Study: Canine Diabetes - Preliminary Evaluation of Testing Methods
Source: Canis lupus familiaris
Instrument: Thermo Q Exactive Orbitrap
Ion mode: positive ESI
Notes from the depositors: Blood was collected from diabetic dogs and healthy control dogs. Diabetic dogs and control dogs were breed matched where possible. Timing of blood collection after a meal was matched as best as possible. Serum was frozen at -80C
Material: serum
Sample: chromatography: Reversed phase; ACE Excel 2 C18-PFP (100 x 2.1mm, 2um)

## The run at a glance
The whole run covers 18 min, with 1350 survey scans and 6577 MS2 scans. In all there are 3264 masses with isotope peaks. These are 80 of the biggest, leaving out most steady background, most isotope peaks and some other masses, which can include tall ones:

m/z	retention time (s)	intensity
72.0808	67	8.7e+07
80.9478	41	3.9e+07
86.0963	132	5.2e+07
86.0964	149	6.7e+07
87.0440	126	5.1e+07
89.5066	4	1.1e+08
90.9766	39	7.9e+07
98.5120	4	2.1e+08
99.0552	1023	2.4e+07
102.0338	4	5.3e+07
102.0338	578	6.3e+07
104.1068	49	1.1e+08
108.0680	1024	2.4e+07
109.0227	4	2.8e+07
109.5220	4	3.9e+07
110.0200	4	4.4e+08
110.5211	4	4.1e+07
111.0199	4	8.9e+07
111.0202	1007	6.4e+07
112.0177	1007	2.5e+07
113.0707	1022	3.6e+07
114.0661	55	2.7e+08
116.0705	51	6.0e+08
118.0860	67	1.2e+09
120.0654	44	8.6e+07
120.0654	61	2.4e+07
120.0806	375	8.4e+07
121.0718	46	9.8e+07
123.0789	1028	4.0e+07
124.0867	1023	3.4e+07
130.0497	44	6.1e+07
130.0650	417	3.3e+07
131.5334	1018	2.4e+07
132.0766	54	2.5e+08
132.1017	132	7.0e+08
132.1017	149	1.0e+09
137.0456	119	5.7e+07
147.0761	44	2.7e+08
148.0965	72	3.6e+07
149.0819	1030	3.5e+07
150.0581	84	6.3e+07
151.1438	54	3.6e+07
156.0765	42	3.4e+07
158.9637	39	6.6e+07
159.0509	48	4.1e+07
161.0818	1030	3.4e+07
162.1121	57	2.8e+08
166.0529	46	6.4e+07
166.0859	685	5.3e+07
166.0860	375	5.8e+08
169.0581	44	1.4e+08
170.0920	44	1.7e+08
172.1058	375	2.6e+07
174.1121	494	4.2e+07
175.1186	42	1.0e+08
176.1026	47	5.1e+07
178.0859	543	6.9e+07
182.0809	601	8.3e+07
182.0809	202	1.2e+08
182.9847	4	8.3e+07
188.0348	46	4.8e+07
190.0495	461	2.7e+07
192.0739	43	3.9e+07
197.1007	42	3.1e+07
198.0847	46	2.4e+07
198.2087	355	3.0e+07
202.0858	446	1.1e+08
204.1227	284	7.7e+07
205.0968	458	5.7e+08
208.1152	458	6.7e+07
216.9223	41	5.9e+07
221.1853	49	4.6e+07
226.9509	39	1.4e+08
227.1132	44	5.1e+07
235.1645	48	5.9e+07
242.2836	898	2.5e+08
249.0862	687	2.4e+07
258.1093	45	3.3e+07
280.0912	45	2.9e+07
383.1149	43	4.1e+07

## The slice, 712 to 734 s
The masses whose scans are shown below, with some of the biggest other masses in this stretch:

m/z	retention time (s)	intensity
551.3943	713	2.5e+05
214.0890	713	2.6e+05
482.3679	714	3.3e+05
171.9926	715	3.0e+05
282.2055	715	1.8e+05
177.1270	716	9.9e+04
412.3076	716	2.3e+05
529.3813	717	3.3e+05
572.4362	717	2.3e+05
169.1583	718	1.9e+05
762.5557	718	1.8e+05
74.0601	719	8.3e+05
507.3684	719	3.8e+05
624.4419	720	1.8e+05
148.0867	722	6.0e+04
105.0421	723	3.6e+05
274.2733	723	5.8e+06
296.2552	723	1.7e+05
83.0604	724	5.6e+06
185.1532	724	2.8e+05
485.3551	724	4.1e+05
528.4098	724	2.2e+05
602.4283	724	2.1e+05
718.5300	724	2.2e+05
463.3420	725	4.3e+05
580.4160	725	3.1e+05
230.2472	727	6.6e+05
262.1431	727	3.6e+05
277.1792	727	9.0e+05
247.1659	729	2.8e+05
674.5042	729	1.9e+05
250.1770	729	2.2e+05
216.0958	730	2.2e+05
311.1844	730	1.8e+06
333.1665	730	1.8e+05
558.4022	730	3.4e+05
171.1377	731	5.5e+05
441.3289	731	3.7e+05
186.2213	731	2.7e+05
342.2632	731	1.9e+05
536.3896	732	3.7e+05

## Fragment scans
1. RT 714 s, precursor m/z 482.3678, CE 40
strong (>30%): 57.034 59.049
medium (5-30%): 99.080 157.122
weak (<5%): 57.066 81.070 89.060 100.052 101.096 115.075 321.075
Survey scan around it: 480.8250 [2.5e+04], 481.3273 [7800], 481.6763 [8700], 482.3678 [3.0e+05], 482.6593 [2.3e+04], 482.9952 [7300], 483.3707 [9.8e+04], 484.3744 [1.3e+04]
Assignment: Ion C24H52NO8+, likely [M+NH4]+ of C24H48O8; structure open. Likely class: Organooxygen compounds.
Chance of each structure for C24H48O8 [M+NH4]+:
- C=CCOCC(C)OCC(C)OCC(C)OCC(C)OCC(C)OCC(C)OCC(C)O (in silico) (22%)
- not listed (78%)
Peak assignments:
- m/z 157.122 C9H17O2+
- m/z 99.080 C6H11O+
- m/z 89.060 C4H9O2+
- m/z 59.049 C3H7O+
- m/z 57.034 C3H5O+

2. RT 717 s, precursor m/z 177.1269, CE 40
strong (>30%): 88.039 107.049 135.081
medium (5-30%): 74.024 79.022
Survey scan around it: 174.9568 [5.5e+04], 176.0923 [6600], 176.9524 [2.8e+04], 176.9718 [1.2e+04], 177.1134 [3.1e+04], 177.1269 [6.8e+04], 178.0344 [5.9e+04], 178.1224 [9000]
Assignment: Ion C12H17O+, likely [M+H]+ of C12H16O; structure open. The spectrum may be mixed.
Peak assignments:
- m/z 135.081 C9H11O+ loss of C3H6
- m/z 107.049 C7H7O+ loss of C5H10

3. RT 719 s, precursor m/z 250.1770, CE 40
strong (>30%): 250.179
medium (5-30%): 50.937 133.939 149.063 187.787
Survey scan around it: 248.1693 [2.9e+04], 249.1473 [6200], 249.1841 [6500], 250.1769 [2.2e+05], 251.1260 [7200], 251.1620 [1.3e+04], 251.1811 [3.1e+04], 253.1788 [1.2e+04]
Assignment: Ion formula C13H25NNaO2+; adduct and structure open. This ion alone may not settle the call.

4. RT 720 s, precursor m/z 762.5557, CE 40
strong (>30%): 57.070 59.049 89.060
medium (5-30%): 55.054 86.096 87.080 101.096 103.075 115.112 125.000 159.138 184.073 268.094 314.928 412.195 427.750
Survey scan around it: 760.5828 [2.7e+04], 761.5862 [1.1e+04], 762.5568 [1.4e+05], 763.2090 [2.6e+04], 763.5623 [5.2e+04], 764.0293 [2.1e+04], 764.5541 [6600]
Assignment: Tentative composition C37H80NO14+. A better scan would help confirm this.
Peak assignments:
- m/z 159.138 C9H19O2+
- m/z 115.112 C7H15O+
- m/z 103.075 C5H11O2+
- m/z 101.096 C6H13O+
- m/z 89.060 C4H9O2+
- m/z 87.080 C5H11O+
- m/z 59.049 C3H7O+
- m/z 57.070 C4H9+
- m/z 55.054 C4H7+

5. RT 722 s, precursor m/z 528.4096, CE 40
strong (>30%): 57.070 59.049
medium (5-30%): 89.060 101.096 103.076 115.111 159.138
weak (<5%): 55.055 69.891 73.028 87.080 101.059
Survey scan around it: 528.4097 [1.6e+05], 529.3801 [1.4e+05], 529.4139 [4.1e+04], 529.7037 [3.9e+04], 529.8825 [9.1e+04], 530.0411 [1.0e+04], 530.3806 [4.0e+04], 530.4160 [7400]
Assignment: Ion C26H58NO9+, likely [M+NH4]+ of C26H54O9; structure open.
Peak assignments:
- m/z 159.138 C9H19O2+
- m/z 115.111 C7H15O+
- m/z 103.076 C5H11O2+
- m/z 101.096 C6H13O+
- m/z 89.060 C4H9O2+
- m/z 87.080 C5H11O+
- m/z 59.049 C3H7O+
- m/z 57.070 C4H9+

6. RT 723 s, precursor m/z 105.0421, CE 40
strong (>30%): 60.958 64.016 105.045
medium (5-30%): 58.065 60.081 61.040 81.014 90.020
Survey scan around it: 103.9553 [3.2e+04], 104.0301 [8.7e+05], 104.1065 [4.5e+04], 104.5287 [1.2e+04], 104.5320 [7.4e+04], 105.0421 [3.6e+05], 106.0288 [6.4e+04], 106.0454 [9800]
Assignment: Unknown.

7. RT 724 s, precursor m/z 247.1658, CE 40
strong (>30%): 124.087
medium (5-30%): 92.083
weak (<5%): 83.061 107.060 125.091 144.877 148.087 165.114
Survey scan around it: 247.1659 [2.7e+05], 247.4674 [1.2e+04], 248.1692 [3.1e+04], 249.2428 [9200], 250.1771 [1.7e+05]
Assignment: Tentative composition C12H19N6+.
Peak assignments:
- m/z 148.087 C8H10N3+ loss of C4H9N3
- m/z 124.087 C6H10N3+

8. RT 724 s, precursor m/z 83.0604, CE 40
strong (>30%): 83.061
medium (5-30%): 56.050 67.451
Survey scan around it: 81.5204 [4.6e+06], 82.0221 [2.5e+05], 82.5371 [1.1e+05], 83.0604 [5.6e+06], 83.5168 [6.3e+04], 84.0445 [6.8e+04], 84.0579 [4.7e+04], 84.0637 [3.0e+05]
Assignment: Ion formula C4H7N2+; adduct and structure open. A better scan would help confirm this.
Chance of each structure for C4H6N2 [M+H]+:
- Fomepizole, Cc1cn[nH]c1 (19%)
- 1-Methylimidazole, Cn1ccnc1 (5%)
- not listed (76%)
Peak assignments:
- m/z 83.061 C4H7N2+ precursor
- m/z 56.050 C3H6N+ loss of HCN

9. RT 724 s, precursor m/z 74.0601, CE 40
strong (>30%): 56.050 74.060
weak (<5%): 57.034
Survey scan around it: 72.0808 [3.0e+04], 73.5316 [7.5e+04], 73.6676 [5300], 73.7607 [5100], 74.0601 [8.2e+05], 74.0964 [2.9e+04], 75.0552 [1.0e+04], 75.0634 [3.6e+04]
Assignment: Tentatively Aminoacetone, CC(=O)CN (C3H7NO, [M+H]+).
Chance of each structure for C3H7NO [M+H]+:
- Aminoacetone, CC(=O)CN (52%)
- not listed (48%)
Peak assignments:
- m/z 74.060 C3H8NO+ precursor
- m/z 57.034 C3H5O+ loss of NH3
- m/z 56.050 C3H6N+ loss of H2O

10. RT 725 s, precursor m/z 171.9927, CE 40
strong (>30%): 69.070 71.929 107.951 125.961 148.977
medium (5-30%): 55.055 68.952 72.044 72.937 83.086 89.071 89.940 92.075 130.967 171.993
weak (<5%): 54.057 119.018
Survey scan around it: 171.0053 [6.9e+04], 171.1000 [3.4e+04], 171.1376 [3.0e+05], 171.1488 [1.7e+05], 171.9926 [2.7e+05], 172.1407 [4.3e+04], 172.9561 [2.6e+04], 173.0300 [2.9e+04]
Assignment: Likely iron adduct ion: FeC4H8N2O2+.

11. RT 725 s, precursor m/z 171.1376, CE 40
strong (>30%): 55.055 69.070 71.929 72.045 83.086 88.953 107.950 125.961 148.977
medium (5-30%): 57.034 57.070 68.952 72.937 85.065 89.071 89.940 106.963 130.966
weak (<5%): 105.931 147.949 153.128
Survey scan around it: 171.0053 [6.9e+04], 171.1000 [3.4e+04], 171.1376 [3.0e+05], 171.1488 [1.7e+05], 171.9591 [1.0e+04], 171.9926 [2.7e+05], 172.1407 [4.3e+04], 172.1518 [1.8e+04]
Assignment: Ion C10H19O2+, likely [M+H]+ of C10H18O2; structure open. Some main peaks are unassigned, so the spectrum may be mixed.

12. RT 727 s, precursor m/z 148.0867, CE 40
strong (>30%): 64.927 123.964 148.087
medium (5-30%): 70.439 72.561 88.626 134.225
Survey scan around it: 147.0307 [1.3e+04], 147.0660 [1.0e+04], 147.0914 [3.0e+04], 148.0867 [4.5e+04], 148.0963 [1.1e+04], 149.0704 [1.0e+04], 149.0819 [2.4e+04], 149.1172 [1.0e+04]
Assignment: Likely inorganic or metal-containing ion. A better scan would help confirm this.

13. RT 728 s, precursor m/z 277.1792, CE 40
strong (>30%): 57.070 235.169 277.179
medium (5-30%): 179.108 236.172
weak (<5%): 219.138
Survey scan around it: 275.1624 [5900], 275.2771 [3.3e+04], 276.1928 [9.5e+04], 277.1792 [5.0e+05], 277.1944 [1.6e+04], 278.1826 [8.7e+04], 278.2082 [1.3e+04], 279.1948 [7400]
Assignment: Tentatively (2,6-ditert-butyl-4-formylphenyl) acetate, CC(=O)Oc1c(C(C)(C)C)cc(C=O)cc1C(C)(C)C or a related isomer (C17H24O3, [M+H]+).
Chance of each structure for C17H24O3 [M+H]+:
- (2,6-ditert-butyl-4-formylphenyl) acetate, CC(=O)Oc1c(C(C)(C)C)cc(C=O)cc1C(C)(C)C (21%)
- (2,4-ditert-butyl-6-formylphenyl) acetate, CC(=O)Oc1c(C=O)cc(C(C)(C)C)cc1C(C)(C)C (5%)
- (3,6-ditert-butyl-2-formylphenyl) acetate, CC(=O)Oc1c(C(C)(C)C)ccc(C(C)(C)C)c1C=O (3%)
- CC(=O)OC=C1C=C(C(C)(C)C)C(=O)C(C(C)(C)C)=C1 (3%)
- not listed (68%)
Peak assignments:
- m/z 277.179 C17H25O3+ precursor
- m/z 235.169 C15H23O2+ loss of C2H2O
- m/z 219.138 C14H19O2+ loss of C3H6O
- m/z 57.070 C4H9+

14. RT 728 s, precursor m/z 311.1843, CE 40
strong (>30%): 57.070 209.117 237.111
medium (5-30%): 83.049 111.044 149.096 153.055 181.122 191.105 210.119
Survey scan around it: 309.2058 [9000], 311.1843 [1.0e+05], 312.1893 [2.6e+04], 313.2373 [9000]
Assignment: Ion C17H27O5+, likely [M+H]+ of C17H26O5; structure open. A better scan would help confirm this.
Peak assignments:
- m/z 237.111 C13H17O4+ loss of C4H10O
- m/z 209.117 C12H17O3+
- m/z 181.122 C11H17O2+
- m/z 153.055 C8H9O3+
- m/z 149.096 C10H13O+
- m/z 111.044 C6H7O2+
- m/z 83.049 C5H7O+
- m/z 57.070 C4H9+

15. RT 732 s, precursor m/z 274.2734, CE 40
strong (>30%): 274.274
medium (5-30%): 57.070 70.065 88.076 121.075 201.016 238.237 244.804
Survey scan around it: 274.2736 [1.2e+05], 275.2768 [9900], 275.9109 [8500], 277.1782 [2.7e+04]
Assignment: Tentatively Lauryldiethanolamine, CCCCCCCCCCCCN(CCO)CCO or a related isomer (C16H35NO2, [M+H]+).
Peak assignments:
- m/z 274.274 C16H36NO2+ precursor
- m/z 88.076 C4H10NO+
- m/z 70.065 C4H8N+
- m/z 57.070 C4H9+

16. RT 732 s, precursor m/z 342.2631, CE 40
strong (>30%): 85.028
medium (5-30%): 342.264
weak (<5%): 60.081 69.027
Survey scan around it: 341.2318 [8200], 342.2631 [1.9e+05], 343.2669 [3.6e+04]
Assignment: Ion formula C19H36NO4+; adduct and structure open.
Peak assignments:
- m/z 342.264 C19H36NO4+ precursor
- m/z 85.028 C4H5O2+
- m/z 60.081 C3H10N+

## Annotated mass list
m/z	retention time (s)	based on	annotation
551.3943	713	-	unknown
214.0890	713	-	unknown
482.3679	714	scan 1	probably C24H48O8 [M+NH4]+
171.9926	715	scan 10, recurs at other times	probably an iron adduct ion (perhaps background, or a peak's tail)
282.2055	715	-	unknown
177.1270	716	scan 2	probably C12H16O [M+H]+ (the spectrum may be mixed)
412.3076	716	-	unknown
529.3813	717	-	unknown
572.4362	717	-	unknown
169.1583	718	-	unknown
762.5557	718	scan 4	tentatively C37H80NO14+
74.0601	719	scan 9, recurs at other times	tentatively Aminoacetone, C3H7NO [M+H]+ (perhaps background, or a peak's tail)
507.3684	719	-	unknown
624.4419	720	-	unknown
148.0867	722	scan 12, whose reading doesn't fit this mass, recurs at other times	unknown (perhaps background, or a peak's tail)
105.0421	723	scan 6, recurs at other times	unknown (perhaps background, or a peak's tail)
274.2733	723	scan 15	tentatively Lauryldiethanolamine or an isomer, C16H35NO2 [M+H]+, usually a lab contaminant
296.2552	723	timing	probably [M+Na]+ of the molecule that gives 274.2733 (tentatively Lauryldiethanolamine or an isomer), usually a lab contaminant
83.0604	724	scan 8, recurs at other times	probably C4H7N2+ (perhaps background, or a peak's tail)
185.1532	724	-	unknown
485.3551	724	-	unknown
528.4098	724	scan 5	probably C26H54O9 [M+NH4]+
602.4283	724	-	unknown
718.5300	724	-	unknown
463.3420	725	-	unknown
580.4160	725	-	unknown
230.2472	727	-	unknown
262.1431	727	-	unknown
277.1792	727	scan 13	tentatively (2,6-ditert-butyl-4-formylphenyl) acetate or an isomer, C17H24O3 [M+H]+, usually a lab contaminant
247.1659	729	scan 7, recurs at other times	tentatively C12H19N6+ (perhaps background, or a peak's tail)
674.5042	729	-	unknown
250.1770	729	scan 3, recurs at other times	probably C13H25NNaO2+ (perhaps background, or a peak's tail)
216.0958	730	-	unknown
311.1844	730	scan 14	probably C17H26O5 [M+H]+
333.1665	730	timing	probably [M+Na]+ of the molecule that gives 311.1844 (C17H26O5)
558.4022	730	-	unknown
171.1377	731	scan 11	probably C10H18O2 [M+H]+ (the spectrum may be mixed)
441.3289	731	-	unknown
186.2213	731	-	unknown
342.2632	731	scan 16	C19H36NO4+
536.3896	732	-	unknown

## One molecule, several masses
- At 723 s, 2 masses probably come from one molecule, tentatively Lauryldiethanolamine or an isomer (C16H35NO2), usually a lab contaminant: 274.2733 [M+H]+ and 296.2552 [M+Na]+.
- At 730 s, 2 masses probably come from one molecule, C17H26O5: 311.1844 [M+H]+ and 333.1665 [M+Na]+.